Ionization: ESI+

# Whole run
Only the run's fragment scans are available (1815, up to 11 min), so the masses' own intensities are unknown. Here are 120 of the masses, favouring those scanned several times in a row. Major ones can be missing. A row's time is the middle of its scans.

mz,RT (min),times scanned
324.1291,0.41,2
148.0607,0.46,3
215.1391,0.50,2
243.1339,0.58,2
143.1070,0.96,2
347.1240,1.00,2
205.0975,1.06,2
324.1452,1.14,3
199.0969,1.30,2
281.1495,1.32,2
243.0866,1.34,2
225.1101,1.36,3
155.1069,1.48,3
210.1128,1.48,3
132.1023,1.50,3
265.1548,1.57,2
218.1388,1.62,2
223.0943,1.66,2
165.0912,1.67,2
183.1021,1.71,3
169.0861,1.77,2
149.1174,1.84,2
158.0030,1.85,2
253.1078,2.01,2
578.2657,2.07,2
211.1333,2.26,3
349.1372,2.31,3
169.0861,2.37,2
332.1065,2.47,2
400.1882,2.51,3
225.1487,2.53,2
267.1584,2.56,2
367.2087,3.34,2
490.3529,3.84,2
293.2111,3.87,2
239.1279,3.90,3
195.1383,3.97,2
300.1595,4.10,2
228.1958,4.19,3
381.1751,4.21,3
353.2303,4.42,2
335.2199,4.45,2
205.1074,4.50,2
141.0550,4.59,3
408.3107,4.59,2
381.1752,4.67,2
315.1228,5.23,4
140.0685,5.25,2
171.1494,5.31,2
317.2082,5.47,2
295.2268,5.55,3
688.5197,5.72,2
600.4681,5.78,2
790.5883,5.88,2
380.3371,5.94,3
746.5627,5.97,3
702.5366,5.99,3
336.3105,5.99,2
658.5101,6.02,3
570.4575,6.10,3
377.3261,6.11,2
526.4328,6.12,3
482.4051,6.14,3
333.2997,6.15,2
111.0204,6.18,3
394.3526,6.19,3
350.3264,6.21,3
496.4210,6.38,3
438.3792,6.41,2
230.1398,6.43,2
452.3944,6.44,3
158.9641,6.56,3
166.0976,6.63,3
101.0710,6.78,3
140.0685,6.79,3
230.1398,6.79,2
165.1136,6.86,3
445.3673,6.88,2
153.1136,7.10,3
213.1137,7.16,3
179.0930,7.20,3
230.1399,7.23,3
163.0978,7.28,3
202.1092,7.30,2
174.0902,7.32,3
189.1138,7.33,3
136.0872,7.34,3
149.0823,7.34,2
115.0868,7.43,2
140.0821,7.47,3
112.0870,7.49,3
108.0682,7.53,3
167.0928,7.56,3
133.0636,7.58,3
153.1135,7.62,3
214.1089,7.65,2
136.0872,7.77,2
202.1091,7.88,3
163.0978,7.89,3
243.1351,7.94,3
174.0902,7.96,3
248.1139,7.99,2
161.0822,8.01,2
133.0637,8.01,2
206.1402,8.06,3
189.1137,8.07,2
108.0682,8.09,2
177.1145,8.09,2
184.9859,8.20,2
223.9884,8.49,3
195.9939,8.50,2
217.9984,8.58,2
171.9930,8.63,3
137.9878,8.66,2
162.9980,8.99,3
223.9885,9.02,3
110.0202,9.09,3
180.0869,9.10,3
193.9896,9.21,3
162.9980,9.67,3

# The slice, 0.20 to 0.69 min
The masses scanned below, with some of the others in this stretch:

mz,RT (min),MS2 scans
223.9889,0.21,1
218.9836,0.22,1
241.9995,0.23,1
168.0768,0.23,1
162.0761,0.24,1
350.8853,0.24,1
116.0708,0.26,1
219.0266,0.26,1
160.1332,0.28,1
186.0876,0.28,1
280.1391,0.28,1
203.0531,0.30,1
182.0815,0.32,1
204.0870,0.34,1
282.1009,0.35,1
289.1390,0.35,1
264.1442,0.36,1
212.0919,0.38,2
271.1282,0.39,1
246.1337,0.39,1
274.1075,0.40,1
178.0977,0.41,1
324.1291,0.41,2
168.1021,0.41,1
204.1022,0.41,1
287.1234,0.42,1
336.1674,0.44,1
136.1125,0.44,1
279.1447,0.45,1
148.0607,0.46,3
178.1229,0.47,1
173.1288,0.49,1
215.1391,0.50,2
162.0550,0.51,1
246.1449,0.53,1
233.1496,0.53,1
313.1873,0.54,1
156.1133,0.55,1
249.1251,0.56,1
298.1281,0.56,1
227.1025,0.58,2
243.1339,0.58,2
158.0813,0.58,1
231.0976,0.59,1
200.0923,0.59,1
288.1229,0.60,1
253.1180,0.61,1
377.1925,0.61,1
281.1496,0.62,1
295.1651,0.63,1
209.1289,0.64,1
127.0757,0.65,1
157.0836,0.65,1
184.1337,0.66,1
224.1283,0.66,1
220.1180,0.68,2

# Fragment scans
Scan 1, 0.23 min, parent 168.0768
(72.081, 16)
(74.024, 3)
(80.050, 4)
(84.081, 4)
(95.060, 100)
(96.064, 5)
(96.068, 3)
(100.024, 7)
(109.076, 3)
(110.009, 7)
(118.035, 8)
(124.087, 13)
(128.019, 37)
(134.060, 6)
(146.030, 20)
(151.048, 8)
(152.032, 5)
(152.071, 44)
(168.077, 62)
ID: Likely Spinacine, O=C(O)C1Cc2[nH]cnc2CN1 (C7H9N3O2, [M+H]+). Likely class: Carboxylic acids and derivatives.
Peak assignments:
72.081: C4H10N+ (C3N2O2 lost)
80.050: C5H6N+ (C2H4N2O2 lost)
84.081: C5H10N+ (C2N2O2 lost)
95.060: C5H7N2+ (C2H3NO2 lost)
124.087: C6H10N3+ (CO2 lost)
168.077: C7H10N3O2+ precursor
Ranked candidates for C7H9N3O2 [M+H]+:
Spinacine, O=C(O)C1Cc2[nH]cnc2CN1: 0.83
none of these: 0.17

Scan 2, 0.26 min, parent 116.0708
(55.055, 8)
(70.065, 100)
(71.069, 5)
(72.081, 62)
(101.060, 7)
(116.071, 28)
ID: Composition C5H10NO2+; not identified further. Likely class: Carboxylic acids and derivatives. Possibly formed in the source.
Peak assignments:
55.055: C4H7+ (CH3NO2 lost)
70.065: C4H8N+ (CH2O2 lost)
72.081: C4H10N+ (CO2 lost)
116.071: C5H10NO2+ precursor

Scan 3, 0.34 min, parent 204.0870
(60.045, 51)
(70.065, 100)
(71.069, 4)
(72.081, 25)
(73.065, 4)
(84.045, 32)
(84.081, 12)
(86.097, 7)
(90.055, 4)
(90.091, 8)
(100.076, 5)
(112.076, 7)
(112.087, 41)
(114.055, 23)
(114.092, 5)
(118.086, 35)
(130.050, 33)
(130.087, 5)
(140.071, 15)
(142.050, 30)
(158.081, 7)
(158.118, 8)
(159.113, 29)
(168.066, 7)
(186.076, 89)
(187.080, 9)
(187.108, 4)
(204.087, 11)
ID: Composition C8H14NO5+; not identified further.
Peak assignments:
60.045: C2H6NO+
70.065: C4H8N+
72.081: C4H10N+
84.045: C4H6NO+
84.081: C5H10N+
86.097: C5H12N+
90.055: C3H8NO2+
90.091: C4H12NO+
100.076: C5H10NO+
112.076: C6H10NO+ (C2H4O4 lost)
114.055: C5H8NO2+ (C3H6O3 lost)
118.086: C5H12NO2+ (C3H2O3 lost)
130.050: C5H8NO3+ (C3H6O2 lost)
130.087: C6H12NO2+ (C2H2O3 lost)
140.071: C7H10NO2+ (CH2O2 + H2O lost)
142.050: C6H8NO3+ (C2H6O2 lost)
158.081: C7H12NO3+ (CH2O2 lost)
168.066: C8H10NO3+ (2 H2O lost)
186.076: C8H12NO4+ (H2O lost)
204.087: C8H14NO5+ precursor

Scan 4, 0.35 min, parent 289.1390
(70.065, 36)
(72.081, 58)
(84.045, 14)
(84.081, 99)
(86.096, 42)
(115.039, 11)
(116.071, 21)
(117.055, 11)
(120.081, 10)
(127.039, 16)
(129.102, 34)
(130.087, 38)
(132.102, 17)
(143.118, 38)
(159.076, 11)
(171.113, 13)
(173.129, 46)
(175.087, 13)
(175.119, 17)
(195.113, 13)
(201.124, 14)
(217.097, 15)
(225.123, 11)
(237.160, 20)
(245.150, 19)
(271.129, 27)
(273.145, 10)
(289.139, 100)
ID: Tentative composition C12H21N2O6+. This scan alone may not settle the call.
Peak assignments:
70.065: C4H8N+
72.081: C4H10N+
84.045: C4H6NO+
84.081: C5H10N+
86.096: C5H12N+
115.039: C5H7O3+
116.071: C5H10NO2+
117.055: C5H9O3+
120.081: C8H10N+
127.039: C6H7O3+
129.102: C6H13N2O+
130.087: C6H12NO2+
132.102: C6H14NO2+
143.118: C7H15N2O+
159.076: C6H11N2O3+
171.113: C8H15N2O2+
173.129: C8H17N2O2+
175.087: C10H11N2O+
195.113: C10H15N2O2+ (C2H6O4 lost)
201.124: C9H17N2O3+ (C3H4O3 lost)
217.097: C12H13N2O2+
225.123: C11H17N2O3+ (CH2O2 + H2O lost)
245.150: C11H21N2O4+ (CO2 lost)
271.129: C12H19N2O5+ (H2O lost)
289.139: C12H21N2O6+ precursor
Ranked candidates for C12H20N2O6 [M+H]+:
4-[6-(2,3,4-trihydroxybutyl)pyrazin-2-yl]butane-1,2,3-triol, OCC(O)C(O)Cc1cncc(CC(O)C(O)CO)n1: 0.06
4-[5-(2,3,4-trihydroxybutyl)pyrazin-2-yl]butane-1,2,3-triol, OCC(O)C(O)Cc1cnc(CC(O)C(O)CO)cn1 (in silico): 0.05
1-[5-(3,4-dihydroxybutyl)pyrazin-2-yl]butane-1,2,3,4-tetrol, OCC(O)CCc1cnc(C(O)C(O)C(O)CO)cn1: 0.03
none of these: 0.86

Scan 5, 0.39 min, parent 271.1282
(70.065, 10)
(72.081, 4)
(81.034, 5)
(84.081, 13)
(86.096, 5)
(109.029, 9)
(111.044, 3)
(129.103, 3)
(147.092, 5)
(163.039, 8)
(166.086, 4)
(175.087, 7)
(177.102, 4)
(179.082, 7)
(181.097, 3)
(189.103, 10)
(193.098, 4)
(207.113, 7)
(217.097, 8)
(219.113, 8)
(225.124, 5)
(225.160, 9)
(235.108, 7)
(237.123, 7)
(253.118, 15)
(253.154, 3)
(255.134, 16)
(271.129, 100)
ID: Tentative composition C12H19N2O5+. The call may need more than this one scan.
Peak assignments:
70.065: C4H8N+
72.081: C4H10N+
81.034: C5H5O+
84.081: C5H10N+
86.096: C5H12N+
109.029: C6H5O2+
111.044: C6H7O2+
129.103: C6H13N2O+
147.092: C9H11N2+
163.039: C9H7O3+
166.086: C9H12NO2+
175.087: C10H11N2O+
177.102: C10H13N2O+ (C2H6O4 lost)
179.082: C9H11N2O2+ (C3H8O3 lost)
181.097: C9H13N2O2+ (C3H6O3 lost)
189.103: C11H13N2O+
193.098: C10H13N2O2+ (C2H6O3 lost)
207.113: C11H15N2O2+ (CH2O2 + H2O lost)
217.097: C12H13N2O2+ (3 H2O lost)
225.124: C11H17N2O3+ (CH2O2 lost)
235.108: C12H15N2O3+ (2 H2O lost)
253.118: C12H17N2O4+ (H2O lost)
271.129: C12H19N2O5+ precursor

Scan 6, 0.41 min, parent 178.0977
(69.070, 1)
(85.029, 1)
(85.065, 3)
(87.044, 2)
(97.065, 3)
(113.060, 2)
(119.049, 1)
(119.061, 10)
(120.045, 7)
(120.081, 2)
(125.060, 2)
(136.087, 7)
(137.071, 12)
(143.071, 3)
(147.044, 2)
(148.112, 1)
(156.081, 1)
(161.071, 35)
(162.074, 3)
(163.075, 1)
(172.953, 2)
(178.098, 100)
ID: Composition C9H12N3O+; not identified further.
Peak assignments:
69.070: C5H9+
85.065: C5H9O+ (C4H3N3 lost)
97.065: C6H9O+ (C3H3N3 lost)
119.049: C8H7O+ (CH5N3 lost)
119.061: C7H7N2+ (C2H5NO lost)
120.045: C7H6NO+ (C2H6N2 lost)
120.081: C8H10N+ (CH2N2O lost)
136.087: C7H10N3+ (C2H2O lost)
137.071: C7H9N2O+ (C2H3N lost)
161.071: C9H9N2O+ (NH3 lost)
178.098: C9H12N3O+ precursor

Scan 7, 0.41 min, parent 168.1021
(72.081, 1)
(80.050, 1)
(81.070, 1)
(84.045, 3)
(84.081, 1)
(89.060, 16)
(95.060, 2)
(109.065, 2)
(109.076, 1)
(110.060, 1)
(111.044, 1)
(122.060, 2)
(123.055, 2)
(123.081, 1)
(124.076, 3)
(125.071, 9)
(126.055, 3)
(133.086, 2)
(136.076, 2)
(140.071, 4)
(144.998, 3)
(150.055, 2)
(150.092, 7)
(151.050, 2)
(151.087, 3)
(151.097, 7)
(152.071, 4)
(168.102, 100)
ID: Composition C9H14NO2+; not identified further.
Peak assignments:
72.081: C4H10N+ (C5H4O2 lost)
80.050: C5H6N+ (C4H8O2 lost)
81.070: C6H9+ (C3H5NO2 lost)
84.045: C4H6NO+ (C5H8O lost)
84.081: C5H10N+ (C4H4O2 lost)
109.065: C7H9O+ (C2H5NO lost)
110.060: C6H8NO+ (C3H6O lost)
111.044: C6H7O2+ (C3H7N lost)
122.060: C7H8NO+ (C2H6O lost)
123.081: C8H11O+ (CH3NO lost)
124.076: C7H10NO+ (C2H4O lost)
126.055: C6H8NO2+ (C3H6 lost)
136.076: C8H10NO+ (CH4O lost)
140.071: C7H10NO2+ (C2H4 lost)
150.092: C9H12NO+ (H2O lost)
152.071: C8H10NO2+ (CH4 lost)
168.102: C9H14NO2+ precursor

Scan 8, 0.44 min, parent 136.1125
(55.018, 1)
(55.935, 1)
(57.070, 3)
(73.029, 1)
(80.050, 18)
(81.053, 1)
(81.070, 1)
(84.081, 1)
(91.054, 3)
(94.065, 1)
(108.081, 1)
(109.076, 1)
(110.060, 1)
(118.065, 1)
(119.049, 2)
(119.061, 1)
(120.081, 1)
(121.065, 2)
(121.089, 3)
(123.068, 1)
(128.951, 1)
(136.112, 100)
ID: Composition C9H14N+; not identified further.
Peak assignments:
57.070: C4H9+ (C5H5N lost)
80.050: C5H6N+ (C4H8 lost)
81.070: C6H9+ (C3H5N lost)
91.054: C7H7+ (C2H7N lost)
94.065: C6H8N+ (C3H6 lost)
108.081: C7H10N+ (C2H4 lost)
120.081: C8H10N+ (CH4 lost)
121.089: C8H11N+•
136.112: C9H14N+ precursor

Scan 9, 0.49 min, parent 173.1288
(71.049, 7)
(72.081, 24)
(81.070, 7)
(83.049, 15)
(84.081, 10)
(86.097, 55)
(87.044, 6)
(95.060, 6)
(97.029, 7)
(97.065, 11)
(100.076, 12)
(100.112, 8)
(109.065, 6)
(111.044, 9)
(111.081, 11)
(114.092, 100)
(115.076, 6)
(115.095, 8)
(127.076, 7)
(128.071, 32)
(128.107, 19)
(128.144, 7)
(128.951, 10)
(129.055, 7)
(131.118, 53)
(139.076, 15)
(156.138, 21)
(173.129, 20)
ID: Ion C8H17N2O2+, likely [M+H]+ of C8H16N2O2; structure open. Likely class: Carboxylic acids and derivatives.
Peak assignments:
71.049: C4H7O+
72.081: C4H10N+
81.070: C6H9+ (C2H8N2O2 lost)
83.049: C5H7O+ (C3H10N2O lost)
84.081: C5H10N+ (C3H7NO2 lost)
86.097: C5H12N+ (C3H5NO2 lost)
87.044: C4H7O2+ (C4H10N2 lost)
95.060: C5H7N2+
97.065: C6H9O+ (C2H8N2O lost)
100.076: C5H10NO+ (C3H7NO lost)
100.112: C6H14N+ (C2H3NO2 lost)
109.065: C7H9O+
111.081: C7H11O+ (CH6N2O lost)
114.092: C6H12NO+ (C2H5NO lost)
115.076: C6H11O2+ (C2H6N2 lost)
127.076: C7H11O2+ (CH6N2 lost)
128.071: C6H10NO2+ (C2H7N lost)
128.107: C7H14NO+ (CH3NO lost)
131.118: C6H15N2O+ (C2H2O lost)
173.129: C8H17N2O2+ precursor

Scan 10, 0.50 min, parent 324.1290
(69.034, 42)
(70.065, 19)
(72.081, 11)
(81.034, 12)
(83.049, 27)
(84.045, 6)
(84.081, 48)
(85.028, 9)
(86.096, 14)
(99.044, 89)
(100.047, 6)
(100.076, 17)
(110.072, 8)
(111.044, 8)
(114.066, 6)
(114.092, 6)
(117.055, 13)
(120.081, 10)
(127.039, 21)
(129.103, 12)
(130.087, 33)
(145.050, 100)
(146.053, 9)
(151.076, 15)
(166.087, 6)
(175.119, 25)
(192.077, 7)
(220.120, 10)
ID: Composition C12H22NO9+; not identified further.
Peak assignments:
69.034: C4H5O+
81.034: C5H5O+
83.049: C5H7O+
85.028: C4H5O2+
99.044: C5H7O2+
111.044: C6H7O2+
117.055: C5H9O3+
127.039: C6H7O3+
145.050: C6H9O4+
151.076: C9H11O2+
166.087: C9H12NO2+

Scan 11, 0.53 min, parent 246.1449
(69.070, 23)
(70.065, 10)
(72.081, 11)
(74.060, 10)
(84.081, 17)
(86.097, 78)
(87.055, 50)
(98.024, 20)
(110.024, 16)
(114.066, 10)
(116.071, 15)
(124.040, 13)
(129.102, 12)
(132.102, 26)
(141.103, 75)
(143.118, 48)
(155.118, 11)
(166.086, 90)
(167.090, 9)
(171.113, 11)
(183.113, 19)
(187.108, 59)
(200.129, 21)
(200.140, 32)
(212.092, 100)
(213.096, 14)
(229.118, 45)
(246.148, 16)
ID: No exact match. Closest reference: aspartylleucine, CC(C)CC(NC(=O)C(N)CC(=O)O)C(=O)O ([M+H]+ 247.1288), shifted by -0.9840 (+HN -O). That gives C10H19N3O4 ([M+H]+). Suggests O replaced by NH (such as acid to amide). The scaffold is a hypothesis.
Peak assignments:
69.070: C5H9+
70.065: C4H8N+
72.081: C4H10N+
74.060: C3H8NO+
84.081: C5H10N+
86.097: C5H12N+
87.055: C3H7N2O+
98.024: C4H4NO2+
110.024: C5H4NO2+
114.066: C4H8N3O+
116.071: C5H10NO2+
124.040: C6H6NO2+
129.102: C6H13N2O+
132.102: C6H14NO2+
141.103: C7H13N2O+
143.118: C7H15N2O+
155.118: C8H15N2O+ (C2H5NO3 lost)
166.086: C9H12NO2+
183.113: C9H15N2O2+ (CH5NO2 lost)
187.108: C8H15N2O3+ (C2H5NO lost)
200.140: C9H18N3O2+ (CH2O2 lost)
229.118: C10H17N2O4+ (NH3 lost)
246.148: C10H20N3O4+ precursor

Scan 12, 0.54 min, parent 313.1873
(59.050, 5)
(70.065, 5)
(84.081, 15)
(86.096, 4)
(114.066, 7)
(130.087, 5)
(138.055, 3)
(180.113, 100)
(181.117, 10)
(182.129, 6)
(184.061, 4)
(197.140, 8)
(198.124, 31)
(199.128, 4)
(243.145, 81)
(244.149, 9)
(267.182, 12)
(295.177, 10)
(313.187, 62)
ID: Ion C14H25N4O4+, likely [M+H]+ of C14H24N4O4; structure open. Likely class: Carboxylic acids and derivatives.
Peak assignments:
59.050: C3H7O+
70.065: C4H8N+
84.081: C5H10N+
86.096: C5H12N+
114.066: C4H8N3O+
130.087: C6H12NO2+
180.113: C9H14N3O+
182.129: C9H16N3O+
184.061: C8H10NO4+
197.140: C9H17N4O+
198.124: C9H16N3O2+
243.145: C10H19N4O3+ (C4H6O lost)
267.182: C13H23N4O2+ (CH2O2 lost)
295.177: C14H23N4O3+ (H2O lost)
313.187: C14H25N4O4+ precursor

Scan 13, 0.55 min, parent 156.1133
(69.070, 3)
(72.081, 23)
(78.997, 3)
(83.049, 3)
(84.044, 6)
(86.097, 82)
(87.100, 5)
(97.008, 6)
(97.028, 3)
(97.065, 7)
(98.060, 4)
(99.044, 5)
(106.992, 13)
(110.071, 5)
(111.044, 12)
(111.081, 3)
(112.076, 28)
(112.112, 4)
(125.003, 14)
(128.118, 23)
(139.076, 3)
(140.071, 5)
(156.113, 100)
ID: Composition C7H14N3O+; not identified further.
Peak assignments:
72.081: C4H10N+ (C3H4N2O lost)
84.044: C4H6NO+ (C3H8N2 lost)
86.097: C5H12N+ (C2H2N2O lost)
97.065: C6H9O+ (CH5N3 lost)
98.060: C5H8NO+ (C2H6N2 lost)
110.071: C5H8N3+ (C2H6O lost)
112.076: C6H10NO+ (CH4N2 lost)
128.118: C6H14N3+ (CO lost)
156.113: C7H14N3O+ precursor

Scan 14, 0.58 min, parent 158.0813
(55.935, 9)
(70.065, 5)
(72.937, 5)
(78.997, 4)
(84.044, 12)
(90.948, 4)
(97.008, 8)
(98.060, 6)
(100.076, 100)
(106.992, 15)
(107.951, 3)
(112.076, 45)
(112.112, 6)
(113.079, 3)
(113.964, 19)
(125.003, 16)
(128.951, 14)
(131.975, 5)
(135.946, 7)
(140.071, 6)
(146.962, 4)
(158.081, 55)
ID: Ion C7H12NO3+, likely [M+H]+ of C7H11NO3; structure open.
Peak assignments:
70.065: C4H8N+ (C3H4O3 lost)
84.044: C4H6NO+ (C3H6O2 lost)
98.060: C5H8NO+ (C2H4O2 lost)
100.076: C5H10NO+ (C2H2O2 lost)
112.076: C6H10NO+ (CH2O2 lost)
140.071: C7H10NO2+ (H2O lost)
158.081: C7H12NO3+ precursor
Ranked candidates for C7H11NO3 [M+H]+:
N-acetylproline, CC(=O)N1CCCC1C(=O)O: 0.14
none of these: 0.86

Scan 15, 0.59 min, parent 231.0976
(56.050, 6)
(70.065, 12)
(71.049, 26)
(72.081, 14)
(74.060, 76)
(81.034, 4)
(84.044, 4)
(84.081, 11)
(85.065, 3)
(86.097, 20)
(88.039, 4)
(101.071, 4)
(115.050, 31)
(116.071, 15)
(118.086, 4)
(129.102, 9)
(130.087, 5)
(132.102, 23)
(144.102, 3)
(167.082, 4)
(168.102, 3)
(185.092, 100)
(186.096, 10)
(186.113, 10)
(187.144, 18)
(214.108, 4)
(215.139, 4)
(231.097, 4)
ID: Ion C9H15N2O5+, likely [M+H]+ of C9H14N2O5; structure open.
Peak assignments:
56.050: C3H6N+
70.065: C4H8N+
71.049: C4H7O+
72.081: C4H10N+
74.060: C3H8NO+
81.034: C5H5O+
84.044: C4H6NO+
84.081: C5H10N+
86.097: C5H12N+
101.071: C4H9N2O+
115.050: C4H7N2O2+
116.071: C5H10NO2+
118.086: C5H12NO2+
129.102: C6H13N2O+
130.087: C6H12NO2+
132.102: C6H14NO2+ (C3HNO3 lost)
167.082: C8H11N2O2+ (CH2O2 + H2O lost)
185.092: C8H13N2O3+ (CH2O2 lost)
231.097: C9H15N2O5+ precursor

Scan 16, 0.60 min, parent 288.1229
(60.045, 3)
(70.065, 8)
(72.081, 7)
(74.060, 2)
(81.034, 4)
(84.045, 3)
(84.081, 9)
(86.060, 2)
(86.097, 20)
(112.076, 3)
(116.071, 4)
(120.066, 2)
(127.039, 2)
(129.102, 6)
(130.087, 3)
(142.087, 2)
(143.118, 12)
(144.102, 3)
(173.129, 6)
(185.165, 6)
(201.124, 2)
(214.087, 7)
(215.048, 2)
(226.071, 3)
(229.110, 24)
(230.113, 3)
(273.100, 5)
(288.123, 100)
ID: Tentative composition C16H18NO4+.
Peak assignments:
60.045: C2H6NO+
70.065: C4H8N+
72.081: C4H10N+
74.060: C3H8NO+
81.034: C5H5O+
84.045: C4H6NO+
84.081: C5H10N+
86.060: C4H8NO+
86.097: C5H12N+
112.076: C6H10NO+
116.071: C5H10NO2+
120.066: C4H10NO3+
127.039: C6H7O3+
130.087: C6H12NO2+
142.087: C7H12NO2+
214.087: C13H12NO2+ (C3H6O2 lost)
229.110: C14H15NO2+•
273.100: C15H15NO4+•
288.123: C16H18NO4+ precursor

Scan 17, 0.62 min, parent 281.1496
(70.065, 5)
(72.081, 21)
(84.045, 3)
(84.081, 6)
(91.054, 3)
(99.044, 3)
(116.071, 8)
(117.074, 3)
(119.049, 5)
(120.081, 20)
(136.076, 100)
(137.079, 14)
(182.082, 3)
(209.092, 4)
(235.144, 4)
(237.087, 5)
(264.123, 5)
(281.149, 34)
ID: Tentatively Val-Tyr, CC(C)C(N)C(=O)NC(Cc1ccc(O)cc1)C(=O)O or a related isomer (C14H20N2O4, [M+H]+). Likely class: Carboxylic acids and derivatives.
Peak assignments:
70.065: C4H8N+
72.081: C4H10N+
84.081: C5H10N+
116.071: C5H10NO2+
119.049: C8H7O+
120.081: C8H10N+
136.076: C8H10NO+
237.087: C11H13N2O4+ (C3H8 lost)
264.123: C14H18NO4+ (NH3 lost)
281.149: C14H21N2O4+ precursor
Ranked candidates for C14H20N2O4 [M+H]+:
Val-Tyr, CC(C)C(N)C(=O)NC(Cc1ccc(O)cc1)C(=O)O: 0.21
Tyrosyl-Valine, CC(C)C(NC(=O)C(N)Cc1ccc(O)cc1)C(=O)O: 0.05
none of these: 0.74

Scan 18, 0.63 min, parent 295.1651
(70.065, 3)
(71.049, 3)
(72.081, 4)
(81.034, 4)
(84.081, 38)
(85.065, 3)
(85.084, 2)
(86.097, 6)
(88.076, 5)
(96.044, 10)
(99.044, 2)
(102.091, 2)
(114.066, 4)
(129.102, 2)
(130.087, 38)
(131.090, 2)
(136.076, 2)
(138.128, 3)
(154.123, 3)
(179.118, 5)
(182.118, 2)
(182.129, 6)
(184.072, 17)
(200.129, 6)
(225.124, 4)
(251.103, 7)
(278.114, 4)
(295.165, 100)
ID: Small ions: 154.123 C9H16NO+, 138.128 C9H16N+, 130.087 C6H12NO2+, 129.102 C6H13N2O+, 114.066 C4H8N3O+, 102.091 C5H12NO+, 99.044 C5H7O2+, 96.044 C5H6NO+, 88.076 C4H10NO+, 86.097 C5H12N+, 85.065 C5H9O+, 84.081 C5H10N+, 81.034 C5H5O+, 72.081 C4H10N+, 71.049 C4H7O+, 70.065 C4H8N+. Possible markers: 84.081 (lysine or pipecolate immonium). No formula scored well. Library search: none.

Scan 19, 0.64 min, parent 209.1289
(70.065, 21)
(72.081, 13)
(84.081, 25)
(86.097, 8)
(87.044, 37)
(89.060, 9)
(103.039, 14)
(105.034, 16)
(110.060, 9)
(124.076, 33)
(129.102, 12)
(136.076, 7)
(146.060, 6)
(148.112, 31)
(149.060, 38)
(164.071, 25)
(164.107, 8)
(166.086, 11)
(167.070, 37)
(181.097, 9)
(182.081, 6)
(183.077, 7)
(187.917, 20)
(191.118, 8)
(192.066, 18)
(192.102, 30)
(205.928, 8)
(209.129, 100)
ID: Neutral losses: NH3 to 192.102, H2O to 191.118, C2H4 to 181.097, C2H7N to 164.071. Small ions: 164.107 C10H14NO+, 148.112 C10H14N+, 136.076 C8H10NO+, 129.102 C6H13N2O+, 124.076 C7H10NO+, 110.060 C6H8NO+, 89.060 C4H9O2+, 87.044 C4H7O2+, 86.097 C5H12N+, 84.081 C5H10N+, 72.081 C4H10N+, 70.065 C4H8N+. Possible markers: 136.076 (tyrosine immonium), 89.060 (polyethylene glycol unit), 86.097 (leucine or isoleucine immonium). No formula scored well. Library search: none.

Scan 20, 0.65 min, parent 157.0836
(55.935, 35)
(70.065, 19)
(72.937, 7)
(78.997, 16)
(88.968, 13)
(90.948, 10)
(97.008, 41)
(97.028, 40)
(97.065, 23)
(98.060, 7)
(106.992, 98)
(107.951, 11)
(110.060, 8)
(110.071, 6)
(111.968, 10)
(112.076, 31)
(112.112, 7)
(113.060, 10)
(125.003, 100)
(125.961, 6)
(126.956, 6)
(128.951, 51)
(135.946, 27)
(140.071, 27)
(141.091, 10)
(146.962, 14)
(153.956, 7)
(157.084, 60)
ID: Small ions: 113.060 C6H9O2+, 112.076 C6H10NO+, 110.071 C5H8N3+, 110.060 C6H8NO+, 98.060 C5H8NO+, 97.028 C5H5O2+. No formula scored well. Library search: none.

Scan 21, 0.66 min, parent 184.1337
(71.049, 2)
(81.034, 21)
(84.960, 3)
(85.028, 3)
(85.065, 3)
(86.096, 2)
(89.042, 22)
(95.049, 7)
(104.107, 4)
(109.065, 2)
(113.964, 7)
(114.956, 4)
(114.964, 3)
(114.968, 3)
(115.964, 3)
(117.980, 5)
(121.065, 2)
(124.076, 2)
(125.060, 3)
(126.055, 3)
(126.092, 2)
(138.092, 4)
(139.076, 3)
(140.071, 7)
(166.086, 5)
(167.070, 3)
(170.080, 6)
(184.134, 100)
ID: Tentative composition C10H18NO2+. This scan alone may not settle the call.
Peak assignments:
71.049: C4H7O+
81.034: C5H5O+
85.028: C4H5O2+ (C6H13N lost)
85.065: C5H9O+ (C5H9NO lost)
86.096: C5H12N+ (C5H6O2 lost)
95.049: C6H7O+ (C4H11NO lost)
104.107: C5H14NO+ (C5H4O lost)
109.065: C7H9O+ (C3H9NO lost)
121.065: C8H9O+
124.076: C7H10NO+ (C3H8O lost)
125.060: C7H9O2+ (C3H9N lost)
126.055: C6H8NO2+ (C4H10 lost)
126.092: C7H12NO+ (C3H6O lost)
138.092: C8H12NO+ (C2H6O lost)
139.076: C8H11O2+ (C2H7N lost)
140.071: C7H10NO2+ (C3H8 lost)
184.134: C10H18NO2+ precursor

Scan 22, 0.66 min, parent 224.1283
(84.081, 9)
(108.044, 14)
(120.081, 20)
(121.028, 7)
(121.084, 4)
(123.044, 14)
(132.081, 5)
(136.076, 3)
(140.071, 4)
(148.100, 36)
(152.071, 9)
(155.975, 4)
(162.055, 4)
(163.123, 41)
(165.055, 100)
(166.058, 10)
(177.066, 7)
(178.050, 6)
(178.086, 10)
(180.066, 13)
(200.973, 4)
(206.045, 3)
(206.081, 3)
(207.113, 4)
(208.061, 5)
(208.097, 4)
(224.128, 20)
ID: Tentative composition C12H18NO3+.
Peak assignments:
84.081: C5H10N+
108.044: C6H6NO+
120.081: C8H10N+
121.028: C7H5O2+
123.044: C7H7O2+
132.081: C9H10N+ (C3H8O3 lost)
152.071: C8H10NO2+ (C4H8O lost)
165.055: C9H9O3+ (C3H9N lost)
178.086: C10H12NO2+ (C2H6O lost)
180.066: C9H10NO3+ (C3H8 lost)
224.128: C12H18NO3+ precursor

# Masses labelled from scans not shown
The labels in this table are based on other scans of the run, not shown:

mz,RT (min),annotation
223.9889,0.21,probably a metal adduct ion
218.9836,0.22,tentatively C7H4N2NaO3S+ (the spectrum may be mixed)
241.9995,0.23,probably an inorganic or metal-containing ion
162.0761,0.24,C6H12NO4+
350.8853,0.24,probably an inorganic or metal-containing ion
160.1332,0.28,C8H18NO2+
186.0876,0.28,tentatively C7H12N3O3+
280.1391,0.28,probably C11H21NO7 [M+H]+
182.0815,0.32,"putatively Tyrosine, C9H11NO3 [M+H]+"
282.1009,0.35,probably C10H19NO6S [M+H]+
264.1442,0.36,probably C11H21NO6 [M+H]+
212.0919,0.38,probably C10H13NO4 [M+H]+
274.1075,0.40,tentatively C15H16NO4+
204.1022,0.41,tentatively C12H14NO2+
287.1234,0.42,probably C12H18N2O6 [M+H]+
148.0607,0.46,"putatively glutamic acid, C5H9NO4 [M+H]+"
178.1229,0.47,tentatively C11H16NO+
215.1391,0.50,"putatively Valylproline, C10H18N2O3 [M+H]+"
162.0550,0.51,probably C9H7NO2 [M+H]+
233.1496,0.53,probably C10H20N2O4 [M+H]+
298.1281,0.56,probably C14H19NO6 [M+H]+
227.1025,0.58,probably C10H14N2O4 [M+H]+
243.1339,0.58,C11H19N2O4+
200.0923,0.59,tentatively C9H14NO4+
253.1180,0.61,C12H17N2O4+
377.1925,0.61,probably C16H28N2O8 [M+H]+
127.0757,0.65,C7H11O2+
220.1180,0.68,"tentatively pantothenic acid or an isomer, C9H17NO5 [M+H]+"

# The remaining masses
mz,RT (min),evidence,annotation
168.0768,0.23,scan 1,"likely Spinacine, C7H9N3O2 [M+H]+"
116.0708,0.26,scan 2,C5H10NO2+
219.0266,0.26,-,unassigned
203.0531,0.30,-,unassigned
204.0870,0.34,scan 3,C8H14NO5+
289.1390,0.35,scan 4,tentatively C12H21N2O6+
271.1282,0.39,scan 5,tentatively C12H19N2O5+
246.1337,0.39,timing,probably [M+H-H2O]+ of the molecule that gives 264.1442 (C11H21NO6)
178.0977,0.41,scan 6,C9H12N3O+
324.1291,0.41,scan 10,C12H22NO9+
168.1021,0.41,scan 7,C9H14NO2+
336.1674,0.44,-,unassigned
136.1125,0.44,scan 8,C9H14N+
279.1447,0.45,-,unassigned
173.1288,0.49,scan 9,probably C8H16N2O2 [M+H]+
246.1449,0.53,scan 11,probably C10H19N3O4 [M+H]+
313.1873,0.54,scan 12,probably C14H24N4O4 [M+H]+
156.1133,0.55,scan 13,C7H14N3O+
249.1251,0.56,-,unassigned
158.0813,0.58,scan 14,probably C7H11NO3 [M+H]+
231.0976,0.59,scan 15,probably C9H14N2O5 [M+H]+
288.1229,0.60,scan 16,tentatively C16H18NO4+
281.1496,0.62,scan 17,"tentatively Val-Tyr or an isomer, C14H20N2O4 [M+H]+"
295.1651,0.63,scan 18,unassigned
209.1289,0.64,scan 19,unassigned
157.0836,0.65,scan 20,unassigned
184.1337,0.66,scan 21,tentatively C10H18NO2+
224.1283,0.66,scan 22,tentatively C12H18NO3+

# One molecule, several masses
- At 0.36 min, 2 masses probably come from one molecule, C11H21NO6: 264.1442 [M+H]+ and 246.1337 [M+H-H2O]+.